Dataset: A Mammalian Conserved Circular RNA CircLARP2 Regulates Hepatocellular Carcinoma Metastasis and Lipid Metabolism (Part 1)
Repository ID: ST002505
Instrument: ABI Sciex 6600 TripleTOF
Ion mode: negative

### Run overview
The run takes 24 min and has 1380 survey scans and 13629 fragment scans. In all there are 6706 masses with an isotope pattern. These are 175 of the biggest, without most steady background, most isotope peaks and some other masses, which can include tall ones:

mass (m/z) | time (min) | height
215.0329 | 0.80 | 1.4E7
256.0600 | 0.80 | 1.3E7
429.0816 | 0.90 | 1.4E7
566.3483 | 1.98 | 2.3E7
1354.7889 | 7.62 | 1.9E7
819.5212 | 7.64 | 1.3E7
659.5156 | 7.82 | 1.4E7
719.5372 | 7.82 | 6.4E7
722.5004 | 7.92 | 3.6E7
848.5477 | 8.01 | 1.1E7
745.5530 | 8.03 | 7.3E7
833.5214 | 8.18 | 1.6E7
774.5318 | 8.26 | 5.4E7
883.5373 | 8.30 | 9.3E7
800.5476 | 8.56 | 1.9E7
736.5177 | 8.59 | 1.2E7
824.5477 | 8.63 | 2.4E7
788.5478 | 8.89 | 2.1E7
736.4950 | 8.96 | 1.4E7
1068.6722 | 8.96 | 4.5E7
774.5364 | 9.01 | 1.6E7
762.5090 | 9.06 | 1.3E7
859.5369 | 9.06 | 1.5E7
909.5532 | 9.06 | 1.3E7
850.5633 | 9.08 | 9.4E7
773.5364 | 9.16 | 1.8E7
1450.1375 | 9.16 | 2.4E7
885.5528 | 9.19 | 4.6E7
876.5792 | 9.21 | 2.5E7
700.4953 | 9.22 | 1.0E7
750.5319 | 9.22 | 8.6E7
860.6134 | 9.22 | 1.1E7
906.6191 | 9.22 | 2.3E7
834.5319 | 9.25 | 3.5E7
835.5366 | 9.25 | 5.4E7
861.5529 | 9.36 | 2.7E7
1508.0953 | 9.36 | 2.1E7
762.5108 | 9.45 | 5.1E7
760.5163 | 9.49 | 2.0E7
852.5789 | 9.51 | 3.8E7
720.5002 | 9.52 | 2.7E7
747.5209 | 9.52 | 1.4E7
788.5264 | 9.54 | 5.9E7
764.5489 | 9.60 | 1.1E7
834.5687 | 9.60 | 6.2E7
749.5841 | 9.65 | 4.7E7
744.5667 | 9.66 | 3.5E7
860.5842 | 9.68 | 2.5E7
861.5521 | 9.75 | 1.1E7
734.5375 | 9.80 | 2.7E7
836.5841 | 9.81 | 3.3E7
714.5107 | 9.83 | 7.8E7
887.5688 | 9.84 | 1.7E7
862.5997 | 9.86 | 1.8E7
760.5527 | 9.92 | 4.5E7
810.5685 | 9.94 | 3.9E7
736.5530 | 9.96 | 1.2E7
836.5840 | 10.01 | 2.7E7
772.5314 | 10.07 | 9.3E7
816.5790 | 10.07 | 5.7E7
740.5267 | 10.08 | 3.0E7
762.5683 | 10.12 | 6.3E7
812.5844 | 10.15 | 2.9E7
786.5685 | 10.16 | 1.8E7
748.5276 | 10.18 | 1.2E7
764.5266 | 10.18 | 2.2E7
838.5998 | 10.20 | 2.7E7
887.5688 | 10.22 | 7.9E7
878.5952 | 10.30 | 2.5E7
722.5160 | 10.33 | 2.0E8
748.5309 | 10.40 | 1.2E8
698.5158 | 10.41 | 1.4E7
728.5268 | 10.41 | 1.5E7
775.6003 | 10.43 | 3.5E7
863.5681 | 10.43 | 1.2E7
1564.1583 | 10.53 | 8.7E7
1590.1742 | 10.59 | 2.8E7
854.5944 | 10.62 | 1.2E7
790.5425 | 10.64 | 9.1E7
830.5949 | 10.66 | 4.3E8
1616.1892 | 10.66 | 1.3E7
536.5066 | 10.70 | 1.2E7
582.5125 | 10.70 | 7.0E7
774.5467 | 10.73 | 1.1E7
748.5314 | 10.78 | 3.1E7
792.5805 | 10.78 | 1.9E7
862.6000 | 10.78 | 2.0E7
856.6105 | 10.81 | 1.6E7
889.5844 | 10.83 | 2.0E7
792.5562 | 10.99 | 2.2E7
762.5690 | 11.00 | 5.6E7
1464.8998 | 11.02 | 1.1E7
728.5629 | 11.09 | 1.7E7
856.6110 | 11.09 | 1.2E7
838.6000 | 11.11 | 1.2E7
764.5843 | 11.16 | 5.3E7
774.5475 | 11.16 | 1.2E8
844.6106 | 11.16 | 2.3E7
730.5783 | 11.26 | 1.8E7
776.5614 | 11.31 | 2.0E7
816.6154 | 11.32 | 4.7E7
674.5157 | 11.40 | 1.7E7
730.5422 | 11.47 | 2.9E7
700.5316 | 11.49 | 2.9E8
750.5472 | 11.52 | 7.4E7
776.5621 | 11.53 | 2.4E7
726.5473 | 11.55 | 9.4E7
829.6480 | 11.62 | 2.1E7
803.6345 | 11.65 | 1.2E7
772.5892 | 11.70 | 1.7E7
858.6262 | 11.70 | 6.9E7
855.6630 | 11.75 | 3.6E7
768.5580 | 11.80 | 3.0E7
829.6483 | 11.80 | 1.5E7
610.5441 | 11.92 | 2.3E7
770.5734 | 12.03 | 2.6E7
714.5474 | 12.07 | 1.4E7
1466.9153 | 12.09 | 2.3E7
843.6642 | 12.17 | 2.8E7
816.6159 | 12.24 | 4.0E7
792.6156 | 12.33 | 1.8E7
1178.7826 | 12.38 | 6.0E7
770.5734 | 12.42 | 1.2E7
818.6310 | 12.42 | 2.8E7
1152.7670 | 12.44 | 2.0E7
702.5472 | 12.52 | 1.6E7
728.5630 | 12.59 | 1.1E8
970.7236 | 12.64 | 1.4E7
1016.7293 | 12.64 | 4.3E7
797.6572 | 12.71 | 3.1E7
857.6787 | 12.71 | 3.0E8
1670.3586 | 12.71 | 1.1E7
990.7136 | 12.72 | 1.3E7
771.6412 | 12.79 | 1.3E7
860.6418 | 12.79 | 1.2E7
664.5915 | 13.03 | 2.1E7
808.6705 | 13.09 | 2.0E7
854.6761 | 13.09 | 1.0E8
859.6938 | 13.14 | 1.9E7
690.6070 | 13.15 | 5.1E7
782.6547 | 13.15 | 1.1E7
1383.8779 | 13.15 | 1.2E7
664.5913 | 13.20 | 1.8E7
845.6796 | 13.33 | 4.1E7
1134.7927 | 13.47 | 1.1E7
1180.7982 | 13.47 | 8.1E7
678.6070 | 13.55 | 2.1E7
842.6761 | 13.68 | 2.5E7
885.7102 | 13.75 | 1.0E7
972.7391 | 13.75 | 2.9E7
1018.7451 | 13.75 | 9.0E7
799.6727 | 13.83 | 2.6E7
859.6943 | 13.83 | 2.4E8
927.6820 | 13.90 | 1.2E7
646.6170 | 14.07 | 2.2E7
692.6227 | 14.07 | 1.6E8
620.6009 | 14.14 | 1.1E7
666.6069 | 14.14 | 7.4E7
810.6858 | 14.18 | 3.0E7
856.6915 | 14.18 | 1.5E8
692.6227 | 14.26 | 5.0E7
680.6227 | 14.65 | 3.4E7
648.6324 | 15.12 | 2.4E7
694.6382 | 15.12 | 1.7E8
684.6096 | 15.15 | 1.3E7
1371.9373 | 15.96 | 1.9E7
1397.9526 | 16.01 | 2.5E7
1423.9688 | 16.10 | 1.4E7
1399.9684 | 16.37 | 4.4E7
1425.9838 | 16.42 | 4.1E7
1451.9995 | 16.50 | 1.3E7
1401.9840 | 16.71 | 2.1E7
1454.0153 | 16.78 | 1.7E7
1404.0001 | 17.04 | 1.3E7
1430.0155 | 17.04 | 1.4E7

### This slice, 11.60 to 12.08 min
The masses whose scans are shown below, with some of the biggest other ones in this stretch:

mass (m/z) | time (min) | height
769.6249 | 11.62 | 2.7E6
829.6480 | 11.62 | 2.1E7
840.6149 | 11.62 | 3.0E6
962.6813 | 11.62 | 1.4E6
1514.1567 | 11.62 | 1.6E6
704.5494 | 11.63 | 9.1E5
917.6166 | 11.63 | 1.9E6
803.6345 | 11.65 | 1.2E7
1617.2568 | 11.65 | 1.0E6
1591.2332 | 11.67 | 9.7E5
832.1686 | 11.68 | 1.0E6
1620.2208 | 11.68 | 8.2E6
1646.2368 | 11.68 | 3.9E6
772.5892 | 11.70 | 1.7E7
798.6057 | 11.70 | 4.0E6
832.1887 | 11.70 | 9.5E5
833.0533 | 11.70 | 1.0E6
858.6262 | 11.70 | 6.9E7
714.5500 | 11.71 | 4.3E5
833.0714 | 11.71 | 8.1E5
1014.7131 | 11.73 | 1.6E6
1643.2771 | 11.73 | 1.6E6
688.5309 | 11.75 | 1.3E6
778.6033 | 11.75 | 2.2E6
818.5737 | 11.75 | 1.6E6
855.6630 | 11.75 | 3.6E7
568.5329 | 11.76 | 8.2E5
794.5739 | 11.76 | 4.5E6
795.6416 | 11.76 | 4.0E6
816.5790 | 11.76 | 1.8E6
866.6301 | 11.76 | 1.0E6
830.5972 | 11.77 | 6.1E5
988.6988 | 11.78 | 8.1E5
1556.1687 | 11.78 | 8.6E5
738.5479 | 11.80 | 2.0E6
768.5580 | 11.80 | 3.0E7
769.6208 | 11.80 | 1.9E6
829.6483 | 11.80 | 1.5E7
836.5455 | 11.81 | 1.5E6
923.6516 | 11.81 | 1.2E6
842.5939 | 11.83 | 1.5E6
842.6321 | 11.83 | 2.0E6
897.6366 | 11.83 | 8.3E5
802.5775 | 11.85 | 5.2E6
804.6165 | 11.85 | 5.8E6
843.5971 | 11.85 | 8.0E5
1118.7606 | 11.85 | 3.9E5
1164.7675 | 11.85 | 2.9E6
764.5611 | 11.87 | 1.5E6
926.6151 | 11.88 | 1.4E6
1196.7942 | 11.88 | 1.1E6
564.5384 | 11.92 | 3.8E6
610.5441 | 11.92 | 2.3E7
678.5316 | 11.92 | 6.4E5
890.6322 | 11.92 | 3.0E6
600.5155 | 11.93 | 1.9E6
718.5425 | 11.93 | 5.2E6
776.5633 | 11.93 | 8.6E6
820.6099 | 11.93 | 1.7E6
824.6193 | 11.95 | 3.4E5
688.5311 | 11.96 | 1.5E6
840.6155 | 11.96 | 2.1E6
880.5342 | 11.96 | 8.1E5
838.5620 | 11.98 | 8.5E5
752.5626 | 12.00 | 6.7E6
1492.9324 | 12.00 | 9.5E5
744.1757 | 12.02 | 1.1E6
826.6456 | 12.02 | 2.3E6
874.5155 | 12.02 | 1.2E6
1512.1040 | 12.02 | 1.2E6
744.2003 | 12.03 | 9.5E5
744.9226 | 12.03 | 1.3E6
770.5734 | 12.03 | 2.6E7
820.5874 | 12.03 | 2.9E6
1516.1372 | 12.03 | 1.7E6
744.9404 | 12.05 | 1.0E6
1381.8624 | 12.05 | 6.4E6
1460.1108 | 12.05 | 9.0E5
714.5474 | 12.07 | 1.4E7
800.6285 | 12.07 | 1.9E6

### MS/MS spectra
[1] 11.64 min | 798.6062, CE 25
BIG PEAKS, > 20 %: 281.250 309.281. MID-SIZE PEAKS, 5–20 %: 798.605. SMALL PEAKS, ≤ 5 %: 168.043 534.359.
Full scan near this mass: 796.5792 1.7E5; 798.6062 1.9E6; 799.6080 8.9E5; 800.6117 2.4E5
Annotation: Assigned ions: 309.281 C20H37O2-, 281.250 C18H33O2-. Likely formula C45H86NO8P ([M-H]-, ion C45H85NO8P-). Confidence 0.99. Likely class: Glycerophospholipids.
Possible structures for C45H86NO8P [M-H]- (probability):
0.07 CCCCCCC=CCCCCCCCCCCCC(=O)OC(COC(=O)CCCCCCCCCC=CCCCCCC)COP(=O)(O)OCCN(C)C
0.05 Pe-nme2(20:1(11Z)/18:1(11Z)), CCCCCCC=CCCCCCCCCCC(=O)OC(COC(=O)CCCCCCCCCC=CCCCCCCCC)COP(=O)(O)OCCN(C)C
0.88 other

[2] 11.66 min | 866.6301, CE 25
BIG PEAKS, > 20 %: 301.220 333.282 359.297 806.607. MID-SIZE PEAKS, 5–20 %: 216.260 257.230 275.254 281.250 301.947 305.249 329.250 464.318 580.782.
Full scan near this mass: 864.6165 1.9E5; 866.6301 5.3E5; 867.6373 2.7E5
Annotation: Losses from the precursor: C2H4O2 to 806.607. Fragment formulas: 806.607 C47H85NO7P-, 359.297 C24H39O2-, 329.250 C22H33O2-, 305.249 C20H33O2-. Likely formula C48H88NO7P ([M+HCOO]-, ion C49H89NO9P-). Confidence 0.78. Likely class: Glycerophospholipids.

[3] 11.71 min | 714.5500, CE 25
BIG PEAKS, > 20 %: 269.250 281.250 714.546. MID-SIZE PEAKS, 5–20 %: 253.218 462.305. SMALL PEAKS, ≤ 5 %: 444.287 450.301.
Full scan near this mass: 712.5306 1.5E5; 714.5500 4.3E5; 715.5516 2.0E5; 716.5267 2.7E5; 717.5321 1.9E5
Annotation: Assigned ions: 281.250 C18H33O2-, 269.250 C17H33O2-, 253.218 C16H29O2-. Likely formula C40H78NO7P ([M-H]-, ion C40H77NO7P-). Confidence 0.88. Likely class: Glycerophospholipids.

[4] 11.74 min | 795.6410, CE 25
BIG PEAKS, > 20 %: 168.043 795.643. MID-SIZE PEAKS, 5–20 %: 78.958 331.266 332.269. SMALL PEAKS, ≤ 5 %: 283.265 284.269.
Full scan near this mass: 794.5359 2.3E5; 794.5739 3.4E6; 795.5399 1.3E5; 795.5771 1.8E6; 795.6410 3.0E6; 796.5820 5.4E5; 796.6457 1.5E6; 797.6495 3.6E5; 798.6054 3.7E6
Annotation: Assigned product ions: 331.266 C22H35O2-, 283.265 C18H35O2-, 168.043 C4H11NO4P-. Probably SM 41:3;O2, C46H89N2O6P, as [M-H]-. Confidence 0.87.

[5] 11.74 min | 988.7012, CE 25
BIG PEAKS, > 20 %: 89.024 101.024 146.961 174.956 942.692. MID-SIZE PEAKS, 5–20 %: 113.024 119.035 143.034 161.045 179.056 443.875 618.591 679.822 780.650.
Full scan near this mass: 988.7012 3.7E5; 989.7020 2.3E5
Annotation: Best ion formula, uncertain: C53H98NO15-. This scan alone may not settle the call.

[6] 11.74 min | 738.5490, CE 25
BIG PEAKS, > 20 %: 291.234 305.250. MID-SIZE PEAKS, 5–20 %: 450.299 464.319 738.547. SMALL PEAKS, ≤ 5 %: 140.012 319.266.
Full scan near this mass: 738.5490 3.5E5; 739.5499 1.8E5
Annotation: Fragment formulas: 450.299 C22H45NO6P-, 319.266 C21H35O2-, 305.250 C20H33O2-, 291.234 C19H31O2-. Likely formula C42H78NO7P ([M-H]-, ion C42H77NO7P-). Confidence 0.96. Likely class: Glycerophospholipids.

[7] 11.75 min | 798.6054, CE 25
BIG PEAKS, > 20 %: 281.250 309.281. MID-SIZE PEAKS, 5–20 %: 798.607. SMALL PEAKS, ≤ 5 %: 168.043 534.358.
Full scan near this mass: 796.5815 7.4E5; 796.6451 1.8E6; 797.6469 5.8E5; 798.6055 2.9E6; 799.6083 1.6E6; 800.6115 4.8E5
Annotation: Assigned product ions: 309.281 C20H37O2-, 281.250 C18H33O2-. Likely formula C45H86NO8P ([M-H]-, ion C45H85NO8P-). Confidence 0.99. Likely class: Glycerophospholipids.
Possible structures for C45H86NO8P [M-H]- (probability):
0.07 CCCCCCC=CCCCCCCCCCCCC(=O)OC(COC(=O)CCCCCCCCCC=CCCCCCC)COP(=O)(O)OCCN(C)C
0.05 Pe-nme2(20:1(11Z)/18:1(11Z)), CCCCCCC=CCCCCCCCCCC(=O)OC(COC(=O)CCCCCCCCCC=CCCCCCCCC)COP(=O)(O)OCCN(C)C
0.88 other

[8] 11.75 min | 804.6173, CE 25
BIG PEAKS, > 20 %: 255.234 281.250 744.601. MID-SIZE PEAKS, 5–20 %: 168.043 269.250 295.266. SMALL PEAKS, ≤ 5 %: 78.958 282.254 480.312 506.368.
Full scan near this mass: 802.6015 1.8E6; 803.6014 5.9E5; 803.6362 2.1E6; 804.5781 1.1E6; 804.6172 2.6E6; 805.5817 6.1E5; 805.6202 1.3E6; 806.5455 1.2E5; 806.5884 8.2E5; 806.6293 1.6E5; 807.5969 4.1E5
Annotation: Fragments: 281.250 C18H33O2-, 255.234 C16H31O2-. The ion is C44H87NO9P-. Confidence 0.93.

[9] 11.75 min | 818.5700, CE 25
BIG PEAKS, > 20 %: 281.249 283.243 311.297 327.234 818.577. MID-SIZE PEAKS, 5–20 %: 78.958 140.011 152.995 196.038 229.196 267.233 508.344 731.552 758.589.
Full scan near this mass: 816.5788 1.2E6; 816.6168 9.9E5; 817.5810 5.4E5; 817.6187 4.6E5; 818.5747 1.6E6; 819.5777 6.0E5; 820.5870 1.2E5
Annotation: Assigned product ions: 327.234 C22H31O2-, 311.297 C20H39O2-, 281.249 C18H33O2-. A weak lead: PE 42:6, C47H82NO8P, [M-H]-. Confidence 0.60.

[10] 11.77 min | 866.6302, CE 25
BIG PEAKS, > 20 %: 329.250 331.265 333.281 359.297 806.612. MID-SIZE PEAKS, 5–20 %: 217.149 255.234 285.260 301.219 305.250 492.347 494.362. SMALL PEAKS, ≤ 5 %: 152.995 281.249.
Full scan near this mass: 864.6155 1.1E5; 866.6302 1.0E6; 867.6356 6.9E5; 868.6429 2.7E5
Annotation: A weak lead: PC O-40:5, C48H88NO7P, [M+HCOO]-. This scan alone may not settle the call. Confidence 0.50.

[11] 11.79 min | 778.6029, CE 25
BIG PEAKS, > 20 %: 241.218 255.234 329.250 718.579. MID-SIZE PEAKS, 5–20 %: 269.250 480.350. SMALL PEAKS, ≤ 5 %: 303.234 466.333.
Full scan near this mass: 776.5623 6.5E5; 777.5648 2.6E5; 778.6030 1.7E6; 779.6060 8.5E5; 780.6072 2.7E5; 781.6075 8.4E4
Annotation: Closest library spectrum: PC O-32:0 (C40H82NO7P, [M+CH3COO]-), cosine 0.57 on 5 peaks; too weak to name it. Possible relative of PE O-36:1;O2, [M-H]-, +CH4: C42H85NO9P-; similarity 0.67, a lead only.

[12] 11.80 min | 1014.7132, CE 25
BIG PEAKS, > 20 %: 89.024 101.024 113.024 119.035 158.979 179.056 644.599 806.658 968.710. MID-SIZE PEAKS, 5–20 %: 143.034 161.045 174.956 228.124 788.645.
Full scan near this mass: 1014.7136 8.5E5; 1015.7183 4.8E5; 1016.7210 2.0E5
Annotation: Peaks explained: 968.710 C54H98NO13-, 113.024 C5H5O3-. Best ion formula, uncertain: C55H100NO15-. Confidence 0.75.

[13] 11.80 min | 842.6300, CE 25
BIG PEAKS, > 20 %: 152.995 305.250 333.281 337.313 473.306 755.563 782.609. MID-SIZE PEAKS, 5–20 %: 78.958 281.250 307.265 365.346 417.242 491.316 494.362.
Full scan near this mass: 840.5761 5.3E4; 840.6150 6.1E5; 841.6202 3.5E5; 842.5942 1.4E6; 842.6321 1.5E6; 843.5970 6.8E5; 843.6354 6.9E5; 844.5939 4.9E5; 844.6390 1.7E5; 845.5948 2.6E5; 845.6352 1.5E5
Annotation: Losses from the precursor: C2H4O2 to 782.609. Peaks explained: 782.609 C45H85NO7P-, 337.313 C22H41O2-, 305.250 C20H33O2-. A weak lead: PC O-38:3, C46H88NO7P, [M+HCOO]-. Confidence 0.55.

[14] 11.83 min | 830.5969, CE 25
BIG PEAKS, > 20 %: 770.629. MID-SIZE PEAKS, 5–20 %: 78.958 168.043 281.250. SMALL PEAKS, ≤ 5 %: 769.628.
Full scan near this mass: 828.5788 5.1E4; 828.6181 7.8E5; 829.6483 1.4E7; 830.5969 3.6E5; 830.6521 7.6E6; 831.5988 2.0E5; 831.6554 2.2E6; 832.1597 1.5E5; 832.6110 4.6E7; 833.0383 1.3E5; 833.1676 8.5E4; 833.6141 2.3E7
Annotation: Best ion formula, uncertain: C45H85NO10P-. This scan alone may not settle the call. Some main peaks are unassigned, so the spectrum may be mixed. The spectrum may be mixed.

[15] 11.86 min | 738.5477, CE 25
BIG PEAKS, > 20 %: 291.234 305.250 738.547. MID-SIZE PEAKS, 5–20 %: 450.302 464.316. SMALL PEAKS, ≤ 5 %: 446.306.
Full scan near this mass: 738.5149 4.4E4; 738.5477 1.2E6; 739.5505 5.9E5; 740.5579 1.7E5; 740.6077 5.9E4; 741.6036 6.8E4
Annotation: Fragment formulas: 305.250 C20H33O2-, 291.234 C19H31O2-. Likely formula C42H78NO7P ([M-H]-, ion C42H77NO7P-). Confidence 0.96. Likely class: Glycerophospholipids.

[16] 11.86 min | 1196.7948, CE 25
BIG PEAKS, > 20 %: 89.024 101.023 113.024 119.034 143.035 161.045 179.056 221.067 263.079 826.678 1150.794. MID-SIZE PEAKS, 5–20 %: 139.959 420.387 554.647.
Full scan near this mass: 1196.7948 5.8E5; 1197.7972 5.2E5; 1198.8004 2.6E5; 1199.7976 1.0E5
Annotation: Fragments: 221.067 C8H13O7-, 161.045 C6H9O5-. Best ion formula, uncertain: C61H114NO21-.

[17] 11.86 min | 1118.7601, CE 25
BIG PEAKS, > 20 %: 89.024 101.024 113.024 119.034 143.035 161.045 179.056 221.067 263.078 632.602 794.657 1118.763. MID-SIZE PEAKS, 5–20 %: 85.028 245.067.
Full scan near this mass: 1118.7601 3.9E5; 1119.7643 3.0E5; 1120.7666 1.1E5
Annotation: Tentatively CCCCCCCC=CCCCCCCCC(=O)NC(COC1OC(CO)C(OC2OC(CO)C(OC3OC(CO)C(O)C(O)C3O)C(O)C2O)C(O)C1O)C(O)C=CCCCCCCCCCCCCCCCCCCC or a related isomer (C59H109NO18, [M-H]-). Confidence 0.52. Likely class: Sphingolipids. Another ion of the same compound would help confirm this.

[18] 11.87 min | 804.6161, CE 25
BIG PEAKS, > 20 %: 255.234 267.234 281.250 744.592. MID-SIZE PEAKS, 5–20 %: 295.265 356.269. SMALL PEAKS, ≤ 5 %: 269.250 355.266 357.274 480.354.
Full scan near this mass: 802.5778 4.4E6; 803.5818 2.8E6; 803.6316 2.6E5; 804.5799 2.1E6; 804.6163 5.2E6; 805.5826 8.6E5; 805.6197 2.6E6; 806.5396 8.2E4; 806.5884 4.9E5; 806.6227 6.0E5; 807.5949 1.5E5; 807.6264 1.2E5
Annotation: Peaks explained: 744.592 C42H83NO7P-, 281.250 C18H33O2-. Likely formula C43H86NO7P ([M+HCOO]-, ion C44H87NO9P-). Confidence 0.91. Likely class: Glycerophospholipids.

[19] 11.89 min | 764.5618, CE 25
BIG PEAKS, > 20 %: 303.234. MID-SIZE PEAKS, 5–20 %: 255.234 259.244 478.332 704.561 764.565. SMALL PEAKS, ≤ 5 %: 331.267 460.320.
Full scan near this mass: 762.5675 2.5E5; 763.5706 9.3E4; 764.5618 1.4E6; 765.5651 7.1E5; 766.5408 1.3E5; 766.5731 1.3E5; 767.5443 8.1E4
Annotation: Fragments: 478.332 C24H49NO6P-, 303.234 C20H31O2-. Best ion formula, uncertain: C44H79NO7P-.

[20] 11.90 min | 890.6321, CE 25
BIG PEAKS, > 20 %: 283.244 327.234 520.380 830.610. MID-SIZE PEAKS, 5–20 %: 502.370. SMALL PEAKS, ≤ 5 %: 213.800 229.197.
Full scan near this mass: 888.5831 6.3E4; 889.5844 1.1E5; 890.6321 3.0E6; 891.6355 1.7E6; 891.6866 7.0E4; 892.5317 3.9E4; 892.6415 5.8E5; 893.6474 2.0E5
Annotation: Losses from the precursor: C2H4O2 to 830.610. A weak lead: PC O-42:7, C50H88NO7P, [M+HCOO]-. Confidence 0.66.

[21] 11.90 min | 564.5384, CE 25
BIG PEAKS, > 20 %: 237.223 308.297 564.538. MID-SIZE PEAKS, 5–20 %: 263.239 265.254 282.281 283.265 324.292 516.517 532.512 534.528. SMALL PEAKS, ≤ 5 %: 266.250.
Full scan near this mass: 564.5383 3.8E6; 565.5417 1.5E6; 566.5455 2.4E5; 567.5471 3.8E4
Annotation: Assigned ions: 308.297 C20H38NO-, 237.223 C16H29O-. C36H71NO3, seen as [M-H]-: Cer 36:1;O2.

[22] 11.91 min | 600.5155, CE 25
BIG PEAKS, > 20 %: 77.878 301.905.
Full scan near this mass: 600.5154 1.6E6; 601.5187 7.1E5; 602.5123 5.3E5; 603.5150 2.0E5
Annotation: Comes out with scan 21, and together they fit one molecule, C36H71NO3, as [M-H]- there and [M+Cl]- here. That would make the ion C36H71ClNO3-.

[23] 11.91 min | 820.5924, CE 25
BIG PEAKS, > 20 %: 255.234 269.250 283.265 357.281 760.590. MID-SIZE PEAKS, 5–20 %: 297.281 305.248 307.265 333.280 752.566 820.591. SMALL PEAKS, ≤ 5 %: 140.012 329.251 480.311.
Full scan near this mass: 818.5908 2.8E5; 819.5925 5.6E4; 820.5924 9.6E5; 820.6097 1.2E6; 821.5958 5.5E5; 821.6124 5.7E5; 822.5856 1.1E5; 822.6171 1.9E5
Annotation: Fragment formulas: 357.281 C24H37O2-, 307.265 C20H35O2-, 297.281 C19H37O2-, 283.265 C18H35O2-, 269.250 C17H33O2-, 255.234 C16H31O2-. Likely formula C47H84NO8P ([M-H]-, ion C47H83NO8P-). Confidence 0.92.

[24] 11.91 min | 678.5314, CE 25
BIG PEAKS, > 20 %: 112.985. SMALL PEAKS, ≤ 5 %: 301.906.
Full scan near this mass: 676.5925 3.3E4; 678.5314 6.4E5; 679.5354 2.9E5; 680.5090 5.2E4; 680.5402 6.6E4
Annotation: Appears at about the same time as scan 21, and together they fit one molecule, C36H71NO3, as [M-H]- there and [M+CF3COO]- here. Going by this scan only: Reads as inorganic or metal-containing ion. Confidence 0.65.

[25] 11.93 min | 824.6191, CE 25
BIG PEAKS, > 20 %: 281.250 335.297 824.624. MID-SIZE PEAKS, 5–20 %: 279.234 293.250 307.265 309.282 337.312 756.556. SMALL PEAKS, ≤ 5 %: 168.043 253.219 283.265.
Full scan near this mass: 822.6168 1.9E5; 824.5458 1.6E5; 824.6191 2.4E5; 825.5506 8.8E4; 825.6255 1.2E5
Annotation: Assigned product ions: 337.312 C22H41O2-, 335.297 C22H39O2-, 307.265 C20H35O2-, 293.250 C19H33O2-, 281.250 C18H33O2-, 279.234 C18H31O2-. Likely formula C47H88NO8P ([M-H]-, ion C47H87NO8P-). Confidence 0.98.
Possible structures for C47H88NO8P [M-H]- (probability):
0.12 CCCCCC=CCC=CCCCCCCCCCCCC(=O)OCC(COP(=O)(O)OCCN(C)C)OC(=O)CCCCCCCCCC=CCCCCCC
0.10 CCCCCC=CCC=CCCCCCCCCCCCC(=O)OC(COC(=O)CCCCCCCC=CCCCCCCCC)COP(=O)(O)OCCN(C)C
0.78 other

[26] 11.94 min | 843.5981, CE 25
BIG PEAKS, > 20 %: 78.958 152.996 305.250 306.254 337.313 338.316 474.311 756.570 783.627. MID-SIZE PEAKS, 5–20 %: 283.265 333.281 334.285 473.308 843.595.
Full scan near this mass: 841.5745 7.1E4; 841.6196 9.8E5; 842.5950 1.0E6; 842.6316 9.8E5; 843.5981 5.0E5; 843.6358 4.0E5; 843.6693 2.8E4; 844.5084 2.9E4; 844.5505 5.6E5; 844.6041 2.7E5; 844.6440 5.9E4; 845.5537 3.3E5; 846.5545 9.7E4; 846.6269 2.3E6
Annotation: The ion is C46H85NO10P-. What was isolated is the M+1 isotope of that ion.

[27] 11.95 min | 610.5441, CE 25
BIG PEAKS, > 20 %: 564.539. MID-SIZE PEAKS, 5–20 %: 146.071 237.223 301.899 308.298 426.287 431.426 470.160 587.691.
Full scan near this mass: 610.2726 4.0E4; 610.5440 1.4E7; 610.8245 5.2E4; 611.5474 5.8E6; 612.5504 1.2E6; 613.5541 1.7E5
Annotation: Appears at about the same time as scan 21, and together they fit one molecule, C36H71NO3, as [M-H]- there and [M+HCOO]- here. So this ion is probably C37H72NO5-.

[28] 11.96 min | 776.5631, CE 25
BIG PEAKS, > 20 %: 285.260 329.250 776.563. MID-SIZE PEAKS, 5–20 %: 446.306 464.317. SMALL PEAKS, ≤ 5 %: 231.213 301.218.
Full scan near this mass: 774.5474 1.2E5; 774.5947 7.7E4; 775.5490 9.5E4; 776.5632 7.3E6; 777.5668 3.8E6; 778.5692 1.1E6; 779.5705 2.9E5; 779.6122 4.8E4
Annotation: The ion is C45H79NO7P-. Confidence 1.00.

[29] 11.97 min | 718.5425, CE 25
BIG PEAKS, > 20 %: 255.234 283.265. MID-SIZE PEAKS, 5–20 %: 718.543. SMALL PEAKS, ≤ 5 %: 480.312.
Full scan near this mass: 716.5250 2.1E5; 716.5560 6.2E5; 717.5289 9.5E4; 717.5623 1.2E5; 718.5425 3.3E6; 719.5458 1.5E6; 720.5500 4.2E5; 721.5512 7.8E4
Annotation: Assigned ions: 283.265 C18H35O2-, 255.234 C16H31O2-. Lipid: PE 16:0_18:0 (C39H78NO8P, [M-H]-).

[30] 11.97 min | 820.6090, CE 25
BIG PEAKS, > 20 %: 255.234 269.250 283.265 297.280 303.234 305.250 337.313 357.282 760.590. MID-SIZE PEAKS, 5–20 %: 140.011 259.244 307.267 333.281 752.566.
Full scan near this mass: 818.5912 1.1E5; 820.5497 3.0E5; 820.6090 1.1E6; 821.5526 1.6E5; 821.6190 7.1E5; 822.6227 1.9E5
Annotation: Fragments are those of a phosphatidylcholine. Mass fits PC 35:0, C43H86NO8P, as [M+HCOO]-.

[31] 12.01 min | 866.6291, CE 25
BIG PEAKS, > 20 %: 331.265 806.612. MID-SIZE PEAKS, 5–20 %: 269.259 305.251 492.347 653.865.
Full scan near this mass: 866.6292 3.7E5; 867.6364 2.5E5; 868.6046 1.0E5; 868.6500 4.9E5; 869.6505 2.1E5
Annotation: Fragment formulas: 492.347 C25H51NO6P-, 331.265 C22H35O2-. A weak lead: PC O-40:5, C48H88NO7P, [M+HCOO]-. Confidence 0.53.

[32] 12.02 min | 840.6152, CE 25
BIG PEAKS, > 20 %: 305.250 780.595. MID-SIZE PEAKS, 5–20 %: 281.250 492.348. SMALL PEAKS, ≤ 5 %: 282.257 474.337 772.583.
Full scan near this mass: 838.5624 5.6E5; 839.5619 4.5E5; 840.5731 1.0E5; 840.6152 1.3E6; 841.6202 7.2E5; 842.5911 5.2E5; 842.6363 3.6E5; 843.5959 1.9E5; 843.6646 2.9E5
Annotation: Losses from the precursor: C2H4O2 to 780.595. Peaks explained: 780.595 C45H83NO7P-, 305.250 C20H33O2-. Likely formula C46H86NO7P ([M+HCOO]-, ion C47H87NO9P-). Confidence 0.72. Likely class: Glycerophospholipids.

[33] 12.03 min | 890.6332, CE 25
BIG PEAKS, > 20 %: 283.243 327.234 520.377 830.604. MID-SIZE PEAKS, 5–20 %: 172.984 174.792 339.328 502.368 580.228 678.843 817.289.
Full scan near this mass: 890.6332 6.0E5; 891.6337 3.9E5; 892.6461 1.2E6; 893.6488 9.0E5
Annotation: A weak lead: PC O-42:7, C50H88NO7P, [M+HCOO]-. Confidence 0.65.

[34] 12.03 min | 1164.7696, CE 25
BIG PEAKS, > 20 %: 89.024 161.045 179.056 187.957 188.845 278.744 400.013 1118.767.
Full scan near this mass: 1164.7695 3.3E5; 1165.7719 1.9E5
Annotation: Comes out with scan 17, and together they fit one molecule, C59H109NO18, as [M-H]- there and [M+HCOO]- here. That would make the ion C60H110NO20-.

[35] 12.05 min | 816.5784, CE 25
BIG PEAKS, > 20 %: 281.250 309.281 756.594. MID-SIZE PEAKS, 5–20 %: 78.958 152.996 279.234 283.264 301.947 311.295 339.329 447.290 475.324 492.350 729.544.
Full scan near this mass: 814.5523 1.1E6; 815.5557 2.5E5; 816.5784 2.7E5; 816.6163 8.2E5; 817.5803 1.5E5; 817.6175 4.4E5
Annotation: The ion is C44H83NO10P-. Confidence 0.97. Likely class: Glycerophospholipids. This scan alone may not settle the call. The spectrum may be mixed.

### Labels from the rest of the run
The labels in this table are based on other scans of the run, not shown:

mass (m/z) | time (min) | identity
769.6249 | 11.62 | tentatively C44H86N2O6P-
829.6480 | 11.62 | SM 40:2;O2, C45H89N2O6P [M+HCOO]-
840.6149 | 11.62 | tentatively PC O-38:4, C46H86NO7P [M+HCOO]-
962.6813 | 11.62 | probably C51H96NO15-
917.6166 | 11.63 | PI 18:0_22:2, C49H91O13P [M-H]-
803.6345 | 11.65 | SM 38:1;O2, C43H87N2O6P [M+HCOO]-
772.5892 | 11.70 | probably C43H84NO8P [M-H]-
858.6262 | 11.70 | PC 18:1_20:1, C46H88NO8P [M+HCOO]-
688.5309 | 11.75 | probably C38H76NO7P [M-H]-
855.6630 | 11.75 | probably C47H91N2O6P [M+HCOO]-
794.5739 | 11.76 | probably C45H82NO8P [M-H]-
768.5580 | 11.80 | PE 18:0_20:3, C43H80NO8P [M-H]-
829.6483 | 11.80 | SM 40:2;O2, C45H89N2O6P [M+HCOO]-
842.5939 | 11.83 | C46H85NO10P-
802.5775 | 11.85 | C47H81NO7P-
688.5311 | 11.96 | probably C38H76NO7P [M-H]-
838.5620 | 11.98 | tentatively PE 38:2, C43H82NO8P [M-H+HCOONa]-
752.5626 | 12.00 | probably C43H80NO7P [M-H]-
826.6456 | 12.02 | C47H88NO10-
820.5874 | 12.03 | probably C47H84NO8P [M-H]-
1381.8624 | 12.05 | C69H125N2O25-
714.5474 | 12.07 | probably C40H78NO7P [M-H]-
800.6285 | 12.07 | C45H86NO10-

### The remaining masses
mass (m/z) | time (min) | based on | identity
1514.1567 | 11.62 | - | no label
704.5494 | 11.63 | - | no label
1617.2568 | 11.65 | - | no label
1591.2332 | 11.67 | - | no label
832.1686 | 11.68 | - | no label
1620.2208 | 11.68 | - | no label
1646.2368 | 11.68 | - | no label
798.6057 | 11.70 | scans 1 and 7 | probably C45H86NO8P [M-H]-
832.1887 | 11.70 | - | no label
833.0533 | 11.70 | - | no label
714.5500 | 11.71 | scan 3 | probably C40H78NO7P [M-H]-
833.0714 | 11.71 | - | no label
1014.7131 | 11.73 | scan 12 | tentatively C55H100NO15-
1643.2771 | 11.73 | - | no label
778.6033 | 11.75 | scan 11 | no label
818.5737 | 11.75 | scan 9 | tentatively PE 42:6, C47H82NO8P [M-H]-
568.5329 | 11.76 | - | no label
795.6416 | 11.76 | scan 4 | likely SM 41:3;O2, C46H89N2O6P [M-H]-
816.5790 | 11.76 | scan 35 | probably C44H83NO10P- (the spectrum may be mixed)
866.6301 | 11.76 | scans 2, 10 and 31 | tentatively PC O-40:5, C48H88NO7P [M+HCOO]-
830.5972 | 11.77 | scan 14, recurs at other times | tentatively C45H85NO10P- (the spectrum may be mixed) (perhaps background, or a peak's tail)
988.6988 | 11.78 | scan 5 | tentatively C53H98NO15-
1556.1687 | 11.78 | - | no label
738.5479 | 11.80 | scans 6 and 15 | probably C42H78NO7P [M-H]-
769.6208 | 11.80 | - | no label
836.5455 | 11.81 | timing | probably [M-H+HCOONa]- of the molecule that gives 768.5580 (PE 18:0_20:3)
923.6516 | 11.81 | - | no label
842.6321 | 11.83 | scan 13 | tentatively PC O-38:3, C46H88NO7P [M+HCOO]-
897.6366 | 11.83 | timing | probably [M+HCOO+HCOONa]- of the molecule that gives 829.6483 (SM 40:2;O2)
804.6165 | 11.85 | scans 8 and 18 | probably C43H86NO7P [M+HCOO]-
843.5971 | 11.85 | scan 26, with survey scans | probably an isotope peak of 842.5939
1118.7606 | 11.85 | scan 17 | tentatively CCCCCCCC=CCCCCCCCC(=O)NC(COC1OC(CO)C(OC2OC(CO)C(OC3OC(CO)C(O)C(O)C3O)C(O)C2O)C(O)C1O)C(O)C=CCCCCCCCCCCCCCCCCCCC or an isomer, C59H109NO18 [M-H]-
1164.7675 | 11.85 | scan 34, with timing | probably [M+HCOO]- of the molecule that gives 1118.7606 (C59H109NO18)
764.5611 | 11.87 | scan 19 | tentatively C44H79NO7P-
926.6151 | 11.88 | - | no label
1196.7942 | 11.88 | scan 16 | tentatively C61H114NO21-
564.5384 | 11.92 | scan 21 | putatively Cer 36:1;O2, C36H71NO3 [M-H]-
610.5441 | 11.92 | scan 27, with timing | probably [M+HCOO]- of the molecule that gives 564.5384 (putatively Cer 36:1;O2)
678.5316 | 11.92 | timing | probably [M+CF3COO]- of the molecule that gives 564.5384 (putatively Cer 36:1;O2)
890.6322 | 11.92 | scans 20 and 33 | tentatively PC O-42:7, C50H88NO7P [M+HCOO]-
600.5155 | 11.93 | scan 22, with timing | probably [M+Cl]- of the molecule that gives 564.5384 (putatively Cer 36:1;O2)
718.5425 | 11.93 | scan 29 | PE 16:0_18:0, C39H78NO8P [M-H]-
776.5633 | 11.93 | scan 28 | C45H79NO7P-
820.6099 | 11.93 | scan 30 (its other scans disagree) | PC 35:0, C43H86NO8P [M+HCOO]-
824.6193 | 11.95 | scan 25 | probably C47H88NO8P [M-H]-
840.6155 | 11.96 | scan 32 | probably C46H86NO7P [M+HCOO]-
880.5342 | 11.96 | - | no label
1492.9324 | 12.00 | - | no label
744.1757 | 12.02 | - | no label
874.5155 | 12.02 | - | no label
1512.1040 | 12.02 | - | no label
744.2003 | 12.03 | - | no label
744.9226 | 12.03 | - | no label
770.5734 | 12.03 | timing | probably [M-H]- of the molecule that gives 838.5620 (tentatively PE 38:2)
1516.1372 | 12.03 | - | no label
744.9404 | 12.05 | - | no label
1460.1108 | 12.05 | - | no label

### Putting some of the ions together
- At 11.80 min, 2 masses probably come from one molecule, PE 18:0_20:3 (C43H80NO8P): 768.5580 [M-H]- and 836.5455 [M-H+HCOONa]-.
- At 11.80 min, 2 masses probably come from one molecule, SM 40:2;O2 (C45H89N2O6P): 829.6483 [M+HCOO]- and 897.6366 [M+HCOO+HCOONa]-.
- At 11.85 min, 2 masses probably come from one molecule, tentatively CCCCCCCC=CCCCCCCCC(=O)NC(COC1OC(CO)C(OC2OC(CO)C(OC3OC(CO)C(O)C(O)C3O)C(O)C2O)C(O)C1O)C(O)C=CCCCCCCCCCCCCCCCCCCC or an isomer (C59H109NO18): 1118.7606 [M-H]- and 1164.7675 [M+HCOO]-.
- At 11.92 min, 4 masses probably come from one molecule, putatively Cer 36:1;O2 (C36H71NO3): 564.5384 [M-H]-, 610.5441 [M+HCOO]-, 600.5155 [M+Cl]- and 678.5316 [M+CF3COO]-.
- At 11.98 min, 2 masses probably come from one molecule, tentatively PE 38:2 (C43H82NO8P): 838.5620 [M-H+HCOONa]- and 770.5734 [M-H]-.